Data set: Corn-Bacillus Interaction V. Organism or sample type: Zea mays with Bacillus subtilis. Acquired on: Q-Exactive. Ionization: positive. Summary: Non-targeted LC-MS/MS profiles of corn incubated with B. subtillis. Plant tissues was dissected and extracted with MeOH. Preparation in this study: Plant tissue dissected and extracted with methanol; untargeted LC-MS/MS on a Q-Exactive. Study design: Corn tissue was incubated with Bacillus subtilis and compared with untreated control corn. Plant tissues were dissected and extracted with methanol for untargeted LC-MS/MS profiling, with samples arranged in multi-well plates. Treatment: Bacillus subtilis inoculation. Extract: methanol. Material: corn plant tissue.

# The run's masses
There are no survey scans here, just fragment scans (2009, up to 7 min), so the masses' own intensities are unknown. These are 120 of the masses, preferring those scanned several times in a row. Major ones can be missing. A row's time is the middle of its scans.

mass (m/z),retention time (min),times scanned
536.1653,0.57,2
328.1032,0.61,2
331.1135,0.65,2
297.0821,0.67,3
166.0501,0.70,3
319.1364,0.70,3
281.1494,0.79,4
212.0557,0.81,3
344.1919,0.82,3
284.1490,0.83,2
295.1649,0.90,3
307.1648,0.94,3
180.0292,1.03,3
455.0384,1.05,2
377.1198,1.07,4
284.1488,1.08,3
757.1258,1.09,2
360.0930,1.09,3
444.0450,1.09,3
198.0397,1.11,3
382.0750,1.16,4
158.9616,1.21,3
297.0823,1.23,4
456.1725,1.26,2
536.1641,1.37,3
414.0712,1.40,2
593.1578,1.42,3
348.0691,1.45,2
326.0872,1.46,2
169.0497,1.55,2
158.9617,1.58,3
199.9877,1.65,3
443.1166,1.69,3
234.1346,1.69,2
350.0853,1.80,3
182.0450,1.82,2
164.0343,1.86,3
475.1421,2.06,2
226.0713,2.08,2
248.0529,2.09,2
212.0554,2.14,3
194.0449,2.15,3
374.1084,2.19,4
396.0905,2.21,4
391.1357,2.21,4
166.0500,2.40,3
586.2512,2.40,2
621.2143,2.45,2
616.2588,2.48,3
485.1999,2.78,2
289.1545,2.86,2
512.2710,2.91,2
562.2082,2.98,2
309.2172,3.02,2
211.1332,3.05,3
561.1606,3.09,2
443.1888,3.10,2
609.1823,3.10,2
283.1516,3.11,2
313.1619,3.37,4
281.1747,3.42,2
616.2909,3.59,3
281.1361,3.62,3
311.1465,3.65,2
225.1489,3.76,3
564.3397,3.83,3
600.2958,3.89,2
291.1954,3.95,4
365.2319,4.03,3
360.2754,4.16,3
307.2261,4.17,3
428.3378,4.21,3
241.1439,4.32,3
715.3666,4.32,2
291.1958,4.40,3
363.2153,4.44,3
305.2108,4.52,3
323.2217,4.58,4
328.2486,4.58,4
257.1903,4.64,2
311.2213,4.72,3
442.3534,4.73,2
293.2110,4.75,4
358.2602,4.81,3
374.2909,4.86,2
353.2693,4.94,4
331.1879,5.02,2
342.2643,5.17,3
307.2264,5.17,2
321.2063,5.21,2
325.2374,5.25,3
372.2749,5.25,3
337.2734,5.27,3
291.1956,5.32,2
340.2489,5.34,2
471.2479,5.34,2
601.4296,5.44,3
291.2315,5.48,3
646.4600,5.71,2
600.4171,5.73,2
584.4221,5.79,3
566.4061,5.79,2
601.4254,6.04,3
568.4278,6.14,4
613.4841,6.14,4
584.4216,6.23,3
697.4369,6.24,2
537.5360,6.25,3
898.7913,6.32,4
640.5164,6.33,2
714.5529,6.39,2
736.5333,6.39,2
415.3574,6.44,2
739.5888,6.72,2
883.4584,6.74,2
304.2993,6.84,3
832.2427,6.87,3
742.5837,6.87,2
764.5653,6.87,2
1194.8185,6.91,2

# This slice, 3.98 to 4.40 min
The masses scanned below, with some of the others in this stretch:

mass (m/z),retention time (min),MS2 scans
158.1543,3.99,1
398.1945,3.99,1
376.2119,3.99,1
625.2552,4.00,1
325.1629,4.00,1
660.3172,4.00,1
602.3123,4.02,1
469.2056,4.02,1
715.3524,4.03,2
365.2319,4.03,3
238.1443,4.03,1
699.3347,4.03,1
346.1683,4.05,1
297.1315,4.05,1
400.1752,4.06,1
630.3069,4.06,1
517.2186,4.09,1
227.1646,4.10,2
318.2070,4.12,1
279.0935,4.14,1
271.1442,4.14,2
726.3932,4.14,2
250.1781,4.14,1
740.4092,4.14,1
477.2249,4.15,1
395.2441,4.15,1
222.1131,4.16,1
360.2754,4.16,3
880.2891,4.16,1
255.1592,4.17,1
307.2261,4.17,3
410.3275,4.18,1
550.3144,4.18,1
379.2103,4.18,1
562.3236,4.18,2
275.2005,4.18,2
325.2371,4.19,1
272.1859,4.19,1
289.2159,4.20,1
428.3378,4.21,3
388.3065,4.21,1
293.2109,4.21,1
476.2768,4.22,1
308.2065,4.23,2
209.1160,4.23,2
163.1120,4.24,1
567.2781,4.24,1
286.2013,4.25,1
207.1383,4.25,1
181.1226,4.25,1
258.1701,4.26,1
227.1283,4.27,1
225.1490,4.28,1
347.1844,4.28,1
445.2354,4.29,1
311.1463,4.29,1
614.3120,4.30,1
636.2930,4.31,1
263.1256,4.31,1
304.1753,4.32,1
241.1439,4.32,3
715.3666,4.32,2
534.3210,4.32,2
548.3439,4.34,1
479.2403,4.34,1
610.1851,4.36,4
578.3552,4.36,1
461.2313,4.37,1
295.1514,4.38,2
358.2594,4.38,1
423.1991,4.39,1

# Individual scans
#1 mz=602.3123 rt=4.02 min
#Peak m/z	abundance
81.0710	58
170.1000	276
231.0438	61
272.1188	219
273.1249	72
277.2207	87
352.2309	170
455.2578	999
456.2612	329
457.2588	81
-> Ion formula probably C28H48N3O9S+. This ion alone may not settle the call.
Assigned peaks: 455.2578 C23H39N2O5S+ | 352.2309 C20H34NO2S+ | 277.2207 C15H33O2S+ | 272.1188 C18H14N3+ | 170.1000 C9H16NS+ | 81.0710 C6H9+

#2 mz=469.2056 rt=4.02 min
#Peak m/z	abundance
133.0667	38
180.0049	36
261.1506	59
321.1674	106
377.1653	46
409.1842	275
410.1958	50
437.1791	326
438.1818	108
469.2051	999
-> Neutral losses: CH4O to 437.1791, C2H4O2 to 409.1842.

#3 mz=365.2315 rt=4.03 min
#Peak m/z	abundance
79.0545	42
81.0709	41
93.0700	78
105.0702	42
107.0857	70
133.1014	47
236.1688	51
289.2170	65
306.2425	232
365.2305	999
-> Ion formula probably C21H33O5+. A better scan would help confirm this.
Assigned peaks: 365.2305 C21H33O5+ precursor | 289.2170 C19H29O2+ loss of C2H4O3 | 133.1014 C10H13+ | 107.0857 C8H11+ | 105.0702 C8H9+ | 93.0700 C7H9+ | 81.0709 C6H9+ | 79.0545 C6H7+

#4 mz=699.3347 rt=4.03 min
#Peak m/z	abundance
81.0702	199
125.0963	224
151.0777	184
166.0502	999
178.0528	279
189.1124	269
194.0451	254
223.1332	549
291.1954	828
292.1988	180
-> Fragments with one fitting formula: 81.0702 C6H9+.

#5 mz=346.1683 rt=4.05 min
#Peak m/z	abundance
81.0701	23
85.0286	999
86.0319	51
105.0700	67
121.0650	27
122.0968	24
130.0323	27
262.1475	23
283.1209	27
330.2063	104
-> Fragments with one fitting formula: 105.0700 C8H9+, 85.0286 C4H5O2+. Tentative formulas, best first: C16H28NO5S+ 0.39.

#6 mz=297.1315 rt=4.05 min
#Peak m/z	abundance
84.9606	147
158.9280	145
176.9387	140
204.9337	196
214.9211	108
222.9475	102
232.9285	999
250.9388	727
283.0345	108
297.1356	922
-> Reads as inorganic or metal-containing ion. A better scan would help confirm this.

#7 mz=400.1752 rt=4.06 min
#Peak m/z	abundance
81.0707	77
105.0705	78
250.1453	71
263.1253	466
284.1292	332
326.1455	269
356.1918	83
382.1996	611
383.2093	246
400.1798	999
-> Fragments with one fitting formula: 105.0705 C8H9+, 81.0707 C6H9+.

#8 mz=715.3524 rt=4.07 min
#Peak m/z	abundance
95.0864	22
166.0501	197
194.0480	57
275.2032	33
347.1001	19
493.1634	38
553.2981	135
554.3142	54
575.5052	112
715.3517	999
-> Ion formula probably C33H56NaO15+. A better scan would help confirm this.

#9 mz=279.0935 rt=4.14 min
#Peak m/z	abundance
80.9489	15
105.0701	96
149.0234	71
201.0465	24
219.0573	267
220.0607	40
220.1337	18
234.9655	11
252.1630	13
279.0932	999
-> Ion formula probably C18H16OP+.

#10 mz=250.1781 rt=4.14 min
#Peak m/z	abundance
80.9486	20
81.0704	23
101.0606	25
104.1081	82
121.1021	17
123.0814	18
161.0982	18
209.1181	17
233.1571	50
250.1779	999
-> [M+Na]+ of C13H25NO2; a weak lead is 13-aminotridec-8-enoic acid, NCCCCC=CCCCCCCC(=O)O or something close to it. This ion alone may not settle the call.
Assigned peaks: 250.1779 C13H25NNaO2+ precursor | 123.0814 C8H11O+ | 104.1081 C5H14NO+ | 101.0606 C5H9O2+ | 81.0704 C6H9+

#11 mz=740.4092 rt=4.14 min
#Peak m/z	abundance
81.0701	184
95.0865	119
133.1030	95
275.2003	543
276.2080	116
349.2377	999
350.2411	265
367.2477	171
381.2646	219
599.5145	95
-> C34H62NO16+; most likely C34H58O16 as [M+NH4]+. No structure assigned.
Assigned peaks: 381.2646 C22H37O5+ | 367.2477 C21H35O5+ | 349.2377 C21H33O4+ | 276.2080 C18H28O2+• | 275.2003 C18H27O2+ | 95.0865 C7H11+ | 81.0701 C6H9+

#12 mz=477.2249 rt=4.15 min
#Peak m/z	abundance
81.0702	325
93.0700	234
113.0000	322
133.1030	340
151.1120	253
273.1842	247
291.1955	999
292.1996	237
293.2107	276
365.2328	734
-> Ion formula probably C24H33N2O8+. The call may need more than this one scan.
Assigned peaks: 365.2328 C21H33O5+ | 293.2107 C18H29O3+ | 291.1955 C18H27O3+ | 273.1842 C18H25O2+ | 151.1120 C10H15O+ | 93.0700 C7H9+ | 81.0702 C6H9+

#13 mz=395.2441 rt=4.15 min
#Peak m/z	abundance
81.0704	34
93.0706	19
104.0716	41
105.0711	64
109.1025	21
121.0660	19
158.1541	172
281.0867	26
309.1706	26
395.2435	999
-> Fragments with one fitting formula: 104.0716 C4H10NO2+, 93.0706 C7H9+, 81.0704 C6H9+.

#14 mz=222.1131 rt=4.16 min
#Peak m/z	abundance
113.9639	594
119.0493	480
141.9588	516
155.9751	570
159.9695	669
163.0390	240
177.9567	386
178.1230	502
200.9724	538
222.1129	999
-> Ion formula probably C12H16NO3+. A better scan would help confirm this. Much of the strong signal is not assigned to this ion.

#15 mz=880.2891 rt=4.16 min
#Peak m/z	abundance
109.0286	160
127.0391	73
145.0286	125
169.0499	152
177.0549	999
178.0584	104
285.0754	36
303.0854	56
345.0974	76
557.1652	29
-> [M+NH4]+ of C40H46O21; a weak lead is COc1cc(C=CC(=O)OCC2OC(COC(C)=O)(OC3OC(COC(C)=O)C(O)C(OC(C)=O)C3OC(C)=O)C(OC(=O)C=Cc3ccc(O)c(OC)c3)C2O)ccc1O or something close to it. Likely class: Carboxylic acids and derivatives.
Assigned peaks: 345.0974 C18H17O7+ | 303.0854 C16H15O6+ | 177.0549 C10H9O3+ | 169.0499 C8H9O4+ | 145.0286 C9H5O2+ | 127.0391 C6H7O3+ | 109.0286 C6H5O2+

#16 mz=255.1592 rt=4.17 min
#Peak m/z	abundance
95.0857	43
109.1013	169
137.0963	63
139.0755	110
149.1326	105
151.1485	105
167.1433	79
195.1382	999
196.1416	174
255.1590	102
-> C14H23O4+; most likely C14H22O4 as [M+H]+. No structure assigned.
Assigned peaks: 255.1590 C14H23O4+ precursor | 195.1382 C12H19O2+ loss of C2H4O2 | 167.1433 C11H19O+ loss of C3H4O3 | 151.1485 C11H19+ | 149.1326 C11H17+ | 139.0755 C8H11O2+ | 137.0963 C9H13O+ | 109.1013 C8H13+ | 95.0857 C7H11+

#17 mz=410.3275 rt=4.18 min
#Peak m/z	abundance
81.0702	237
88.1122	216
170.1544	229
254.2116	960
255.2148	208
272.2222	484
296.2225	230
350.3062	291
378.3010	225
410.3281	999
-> Ion formula probably C24H44NO4+. A better scan would help confirm this.
Assigned peaks: 410.3281 C24H44NO4+ precursor | 378.3010 C23H40NO3+ loss of CH4O | 350.3062 C22H40NO2+ loss of C2H4O2 | 296.2225 C17H30NO3+ | 272.2222 C15H30NO3+ | 254.2116 C15H28NO2+ | 170.1544 C10H20NO+ | 88.1122 C5H14N+ | 81.0702 C6H9+

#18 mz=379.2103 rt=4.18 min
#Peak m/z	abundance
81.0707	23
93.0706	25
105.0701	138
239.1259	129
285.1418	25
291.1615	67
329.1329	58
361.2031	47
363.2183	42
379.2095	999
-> Fragments with one fitting formula: 105.0701 C8H9+, 93.0706 C7H9+, 81.0707 C6H9+.

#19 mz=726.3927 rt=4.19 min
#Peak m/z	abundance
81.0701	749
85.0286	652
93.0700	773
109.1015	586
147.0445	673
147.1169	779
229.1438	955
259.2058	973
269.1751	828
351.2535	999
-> Ion formula probably C33H60NO16+.
Assigned peaks: 351.2535 C21H35O4+ | 269.1751 C15H25O4+ | 259.2058 C18H27O+ | 229.1438 C12H21O4+ | 147.1169 C11H15+ | 147.0445 C9H7O2+ | 109.1015 C8H13+ | 93.0700 C7H9+ | 85.0286 C4H5O2+ | 81.0701 C6H9+

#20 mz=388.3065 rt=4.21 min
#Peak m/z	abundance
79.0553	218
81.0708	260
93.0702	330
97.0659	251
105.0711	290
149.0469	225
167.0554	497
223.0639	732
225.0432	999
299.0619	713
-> Ion formula probably C21H42NO5+. A better scan would help confirm this. Much of the strong signal is not assigned to this ion.

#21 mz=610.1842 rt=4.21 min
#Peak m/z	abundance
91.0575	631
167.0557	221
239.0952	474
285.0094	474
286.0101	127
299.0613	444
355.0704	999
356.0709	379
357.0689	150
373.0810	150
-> Reads as siloxane background ion.

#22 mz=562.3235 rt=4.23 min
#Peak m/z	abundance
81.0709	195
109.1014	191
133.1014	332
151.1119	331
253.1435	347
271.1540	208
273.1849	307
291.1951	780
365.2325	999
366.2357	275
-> Ion formula probably C27H48NO11+.
Assigned peaks: 365.2325 C21H33O5+ | 291.1951 C18H27O3+ | 273.1849 C18H25O2+ | 271.1540 C14H23O5+ | 253.1435 C14H21O4+ | 151.1119 C10H15O+ | 133.1014 C10H13+ | 109.1014 C8H13+ | 81.0709 C6H9+

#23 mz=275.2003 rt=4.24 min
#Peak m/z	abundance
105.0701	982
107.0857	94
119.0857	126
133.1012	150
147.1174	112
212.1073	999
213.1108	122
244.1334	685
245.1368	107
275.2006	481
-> Ion formula C18H27O2+; adduct and structure open.

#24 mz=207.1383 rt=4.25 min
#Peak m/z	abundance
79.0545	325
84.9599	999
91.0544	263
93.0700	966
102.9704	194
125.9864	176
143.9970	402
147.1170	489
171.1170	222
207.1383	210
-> Ion formula C13H19O2+; adduct and structure open.
Assigned peaks: 207.1383 C13H19O2+ precursor | 171.1170 C13H15+ loss of 2 H2O | 147.1170 C11H15+ loss of C2H4O2 | 93.0700 C7H9+ | 91.0544 C7H7+ | 79.0545 C6H7+

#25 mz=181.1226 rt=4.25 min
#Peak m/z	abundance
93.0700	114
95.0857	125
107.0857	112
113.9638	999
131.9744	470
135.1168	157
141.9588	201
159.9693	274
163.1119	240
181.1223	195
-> C11H17O2+; most likely C11H16O2 as [M+H]+. No structure assigned. Much of the strong signal is not assigned to this ion.

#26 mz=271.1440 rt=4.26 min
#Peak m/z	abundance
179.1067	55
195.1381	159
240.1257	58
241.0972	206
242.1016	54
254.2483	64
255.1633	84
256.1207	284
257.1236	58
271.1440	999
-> Ion formula probably C16H19N2O2+. The call may need more than this one scan.
Assigned peaks: 271.1440 C16H19N2O2+ precursor | 256.1207 C15H16N2O2+• | 241.0972 C14H13N2O2+ loss of C2H6 | 240.1257 C15H16N2O+• | 179.1067 C11H15O2+ loss of C5H4N2

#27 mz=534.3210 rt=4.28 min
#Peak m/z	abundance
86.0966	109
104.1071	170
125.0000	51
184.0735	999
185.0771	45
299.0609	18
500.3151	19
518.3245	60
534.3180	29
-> Likely the lipid PC 18:2 (C26H48NO8P, [M+H]+).
Assigned peaks: 534.3180 C26H49NO8P+ precursor | 184.0735 C5H15NO4P+ | 125.0000 C2H6O4P+ | 104.1071 C5H14NO+ | 86.0966 C5H12N+

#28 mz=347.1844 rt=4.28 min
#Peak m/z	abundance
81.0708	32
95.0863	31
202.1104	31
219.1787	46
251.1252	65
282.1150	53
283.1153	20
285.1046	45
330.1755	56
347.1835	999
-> Ion formula probably C18H28NaO5+. This ion alone may not settle the call.

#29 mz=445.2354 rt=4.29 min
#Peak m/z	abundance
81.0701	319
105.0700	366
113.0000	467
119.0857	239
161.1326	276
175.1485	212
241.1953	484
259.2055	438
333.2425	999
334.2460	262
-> C22H38O7P+; most likely C22H37O7P as [M+H]+. No structure assigned.
Ranked candidates for C22H37O7P [M+H]+: CCC=CCC=CCC=CCC=CCCCCC(=O)OCC(O)COP(=O)(O)OC (in silico) (0.08) | CCC=CCC=CCC=CCC=CCCCCC(=O)OC(CO)COP(=O)(O)OC (in silico) (0.03) | not listed (0.89)
Assigned peaks: 333.2425 C21H33O3+ | 259.2055 C18H27O+ | 241.1953 C18H25+ | 175.1485 C13H19+ | 161.1326 C12H17+ | 119.0857 C9H11+ | 113.0000 CH6O4P+ | 105.0700 C8H9+ | 81.0701 C6H9+

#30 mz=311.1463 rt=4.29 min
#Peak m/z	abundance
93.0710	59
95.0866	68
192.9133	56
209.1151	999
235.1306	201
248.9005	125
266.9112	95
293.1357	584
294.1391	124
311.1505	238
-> C14H24NaO6+; most likely C14H24O6 as [M+Na]+. No structure assigned.
Assigned peaks: 311.1505 C14H24NaO6+ precursor | 293.1357 C14H22NaO5+ loss of H2O | 235.1306 C12H20NaO3+ loss of C2H4O3 | 209.1151 C10H18NaO3+ | 95.0866 C7H11+ | 93.0710 C7H9+

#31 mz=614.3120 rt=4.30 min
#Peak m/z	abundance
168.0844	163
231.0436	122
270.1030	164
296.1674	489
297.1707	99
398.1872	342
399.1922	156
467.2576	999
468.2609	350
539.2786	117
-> C29H48N3O9S+; most likely C29H47N3O9S as [M+H]+. No structure assigned. Likely class: Carboxylic acids and derivatives. This ion alone may not settle the call.
Assigned peaks: 539.2786 C27H43N2O7S+ loss of C2H5NO2 | 467.2576 C24H39N2O5S+ | 398.1872 C19H30N2O5S+• | 296.1674 C16H26NO2S+ | 270.1030 C18H12N3+ | 168.0844 C9H14NS+

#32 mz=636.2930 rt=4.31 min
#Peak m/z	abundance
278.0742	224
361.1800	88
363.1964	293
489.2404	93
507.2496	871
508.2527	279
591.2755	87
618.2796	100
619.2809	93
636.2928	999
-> Elutes with scan 31, and together they fit one molecule, C29H47N3O9S, as [M+H]+ there and [M+Na]+ here. That would make the ion C29H47N3NaO9S+.
Assigned peaks: 636.2928 C29H47N3NaO9S+ precursor | 618.2796 C29H45N3NaO8S+ loss of H2O | 507.2496 C24H40N2NaO6S+

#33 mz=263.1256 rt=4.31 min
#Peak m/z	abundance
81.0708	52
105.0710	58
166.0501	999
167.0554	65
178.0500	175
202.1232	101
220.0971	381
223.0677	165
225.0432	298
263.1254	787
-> Ion formula C13H20NaO4+; adduct and structure open. This ion alone may not settle the call. Much of the strong signal is not assigned to this ion.

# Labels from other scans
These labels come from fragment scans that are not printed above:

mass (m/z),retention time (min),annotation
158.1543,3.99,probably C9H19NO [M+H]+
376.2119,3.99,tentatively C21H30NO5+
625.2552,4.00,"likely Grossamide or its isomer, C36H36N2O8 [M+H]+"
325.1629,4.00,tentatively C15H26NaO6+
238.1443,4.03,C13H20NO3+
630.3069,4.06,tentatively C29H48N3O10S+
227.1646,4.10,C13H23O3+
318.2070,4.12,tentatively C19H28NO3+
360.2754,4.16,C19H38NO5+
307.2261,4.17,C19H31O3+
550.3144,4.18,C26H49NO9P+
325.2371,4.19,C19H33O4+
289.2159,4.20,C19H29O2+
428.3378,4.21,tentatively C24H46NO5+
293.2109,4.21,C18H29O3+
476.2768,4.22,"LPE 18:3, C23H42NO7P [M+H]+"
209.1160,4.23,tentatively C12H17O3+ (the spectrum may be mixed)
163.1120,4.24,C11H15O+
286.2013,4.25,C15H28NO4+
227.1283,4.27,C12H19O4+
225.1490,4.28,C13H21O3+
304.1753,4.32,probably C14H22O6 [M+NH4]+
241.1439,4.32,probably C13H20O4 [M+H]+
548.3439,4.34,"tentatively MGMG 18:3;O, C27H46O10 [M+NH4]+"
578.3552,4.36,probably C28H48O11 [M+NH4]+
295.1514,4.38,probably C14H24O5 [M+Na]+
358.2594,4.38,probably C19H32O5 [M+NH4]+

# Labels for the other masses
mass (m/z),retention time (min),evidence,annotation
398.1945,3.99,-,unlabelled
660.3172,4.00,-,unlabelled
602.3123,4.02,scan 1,tentatively C28H48N3O9S+
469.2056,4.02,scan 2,unlabelled
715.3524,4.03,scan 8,tentatively C33H56NaO15+
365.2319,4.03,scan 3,tentatively C21H33O5+
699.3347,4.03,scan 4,unlabelled
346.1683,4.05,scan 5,unlabelled
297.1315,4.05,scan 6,probably an inorganic or metal-containing ion
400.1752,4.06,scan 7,unlabelled
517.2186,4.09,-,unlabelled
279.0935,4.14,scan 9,tentatively C18H16OP+
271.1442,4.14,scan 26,tentatively C16H19N2O2+
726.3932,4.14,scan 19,tentatively C33H60NO16+
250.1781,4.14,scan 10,"tentatively 13-aminotridec-8-enoic acid or an isomer, C13H25NO2 [M+Na]+"
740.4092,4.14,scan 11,probably C34H58O16 [M+NH4]+
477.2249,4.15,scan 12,tentatively C24H33N2O8+
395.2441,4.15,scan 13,unlabelled
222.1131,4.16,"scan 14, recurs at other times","tentatively C12H16NO3+ (the spectrum may be mixed) (perhaps background, or a peak's tail)"
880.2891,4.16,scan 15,"tentatively COc1cc(C=CC(=O)OCC2OC(COC(C)=O)(OC3OC(COC(C)=O)C(O)C(OC(C)=O)C3OC(C)=O)C(OC(=O)C=Cc3ccc(O)c(OC)c3)C2O)ccc1O or an isomer, C40H46O21 [M+NH4]+"
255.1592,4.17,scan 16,probably C14H22O4 [M+H]+
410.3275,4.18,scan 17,tentatively C24H44NO4+
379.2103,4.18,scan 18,unlabelled
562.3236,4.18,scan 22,tentatively C27H48NO11+
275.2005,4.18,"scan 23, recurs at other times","probably C18H27O2+ (perhaps background, or a peak's tail)"
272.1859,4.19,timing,probably [M+NH4]+ of the molecule that gives 255.1592 (C14H22O4)
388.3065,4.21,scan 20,tentatively C21H42NO5+ (the spectrum may be mixed)
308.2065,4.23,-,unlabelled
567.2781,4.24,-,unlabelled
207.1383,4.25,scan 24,C13H19O2+
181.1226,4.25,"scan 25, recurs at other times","probably C11H16O2 [M+H]+ (the spectrum may be mixed) (perhaps background, or a peak's tail)"
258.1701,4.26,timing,probably [M+NH4]+ of the molecule that gives 241.1439 (C13H20O4)
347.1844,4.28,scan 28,tentatively C18H28NaO5+
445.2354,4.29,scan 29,probably C22H37O7P [M+H]+
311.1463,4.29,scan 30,probably C14H24O6 [M+Na]+
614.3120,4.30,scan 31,probably C29H47N3O9S [M+H]+
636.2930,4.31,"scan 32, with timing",probably [M+Na]+ of the molecule that gives 614.3120 (C29H47N3O9S)
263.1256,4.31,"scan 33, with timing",probably [M+Na]+ of the molecule that gives 241.1439 (C13H20O4)
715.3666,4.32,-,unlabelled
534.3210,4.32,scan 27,"likely PC 18:2, C26H48NO8P [M+H]+"
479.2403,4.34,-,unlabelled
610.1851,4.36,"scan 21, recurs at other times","probably a siloxane background ion (perhaps background, or a peak's tail)"
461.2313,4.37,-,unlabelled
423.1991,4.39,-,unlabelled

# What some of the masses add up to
- At 4.17 min, 2 masses probably come from one molecule, C14H22O4: 255.1592 [M+H]+ and 272.1859 [M+NH4]+.
- At 4.30 min, 2 masses probably come from one molecule, C29H47N3O9S: 614.3120 [M+H]+ and 636.2930 [M+Na]+.
- At 4.32 min, 3 masses probably come from one molecule, C13H20O4: 241.1439 [M+H]+, 263.1256 [M+Na]+ and 258.1701 [M+NH4]+.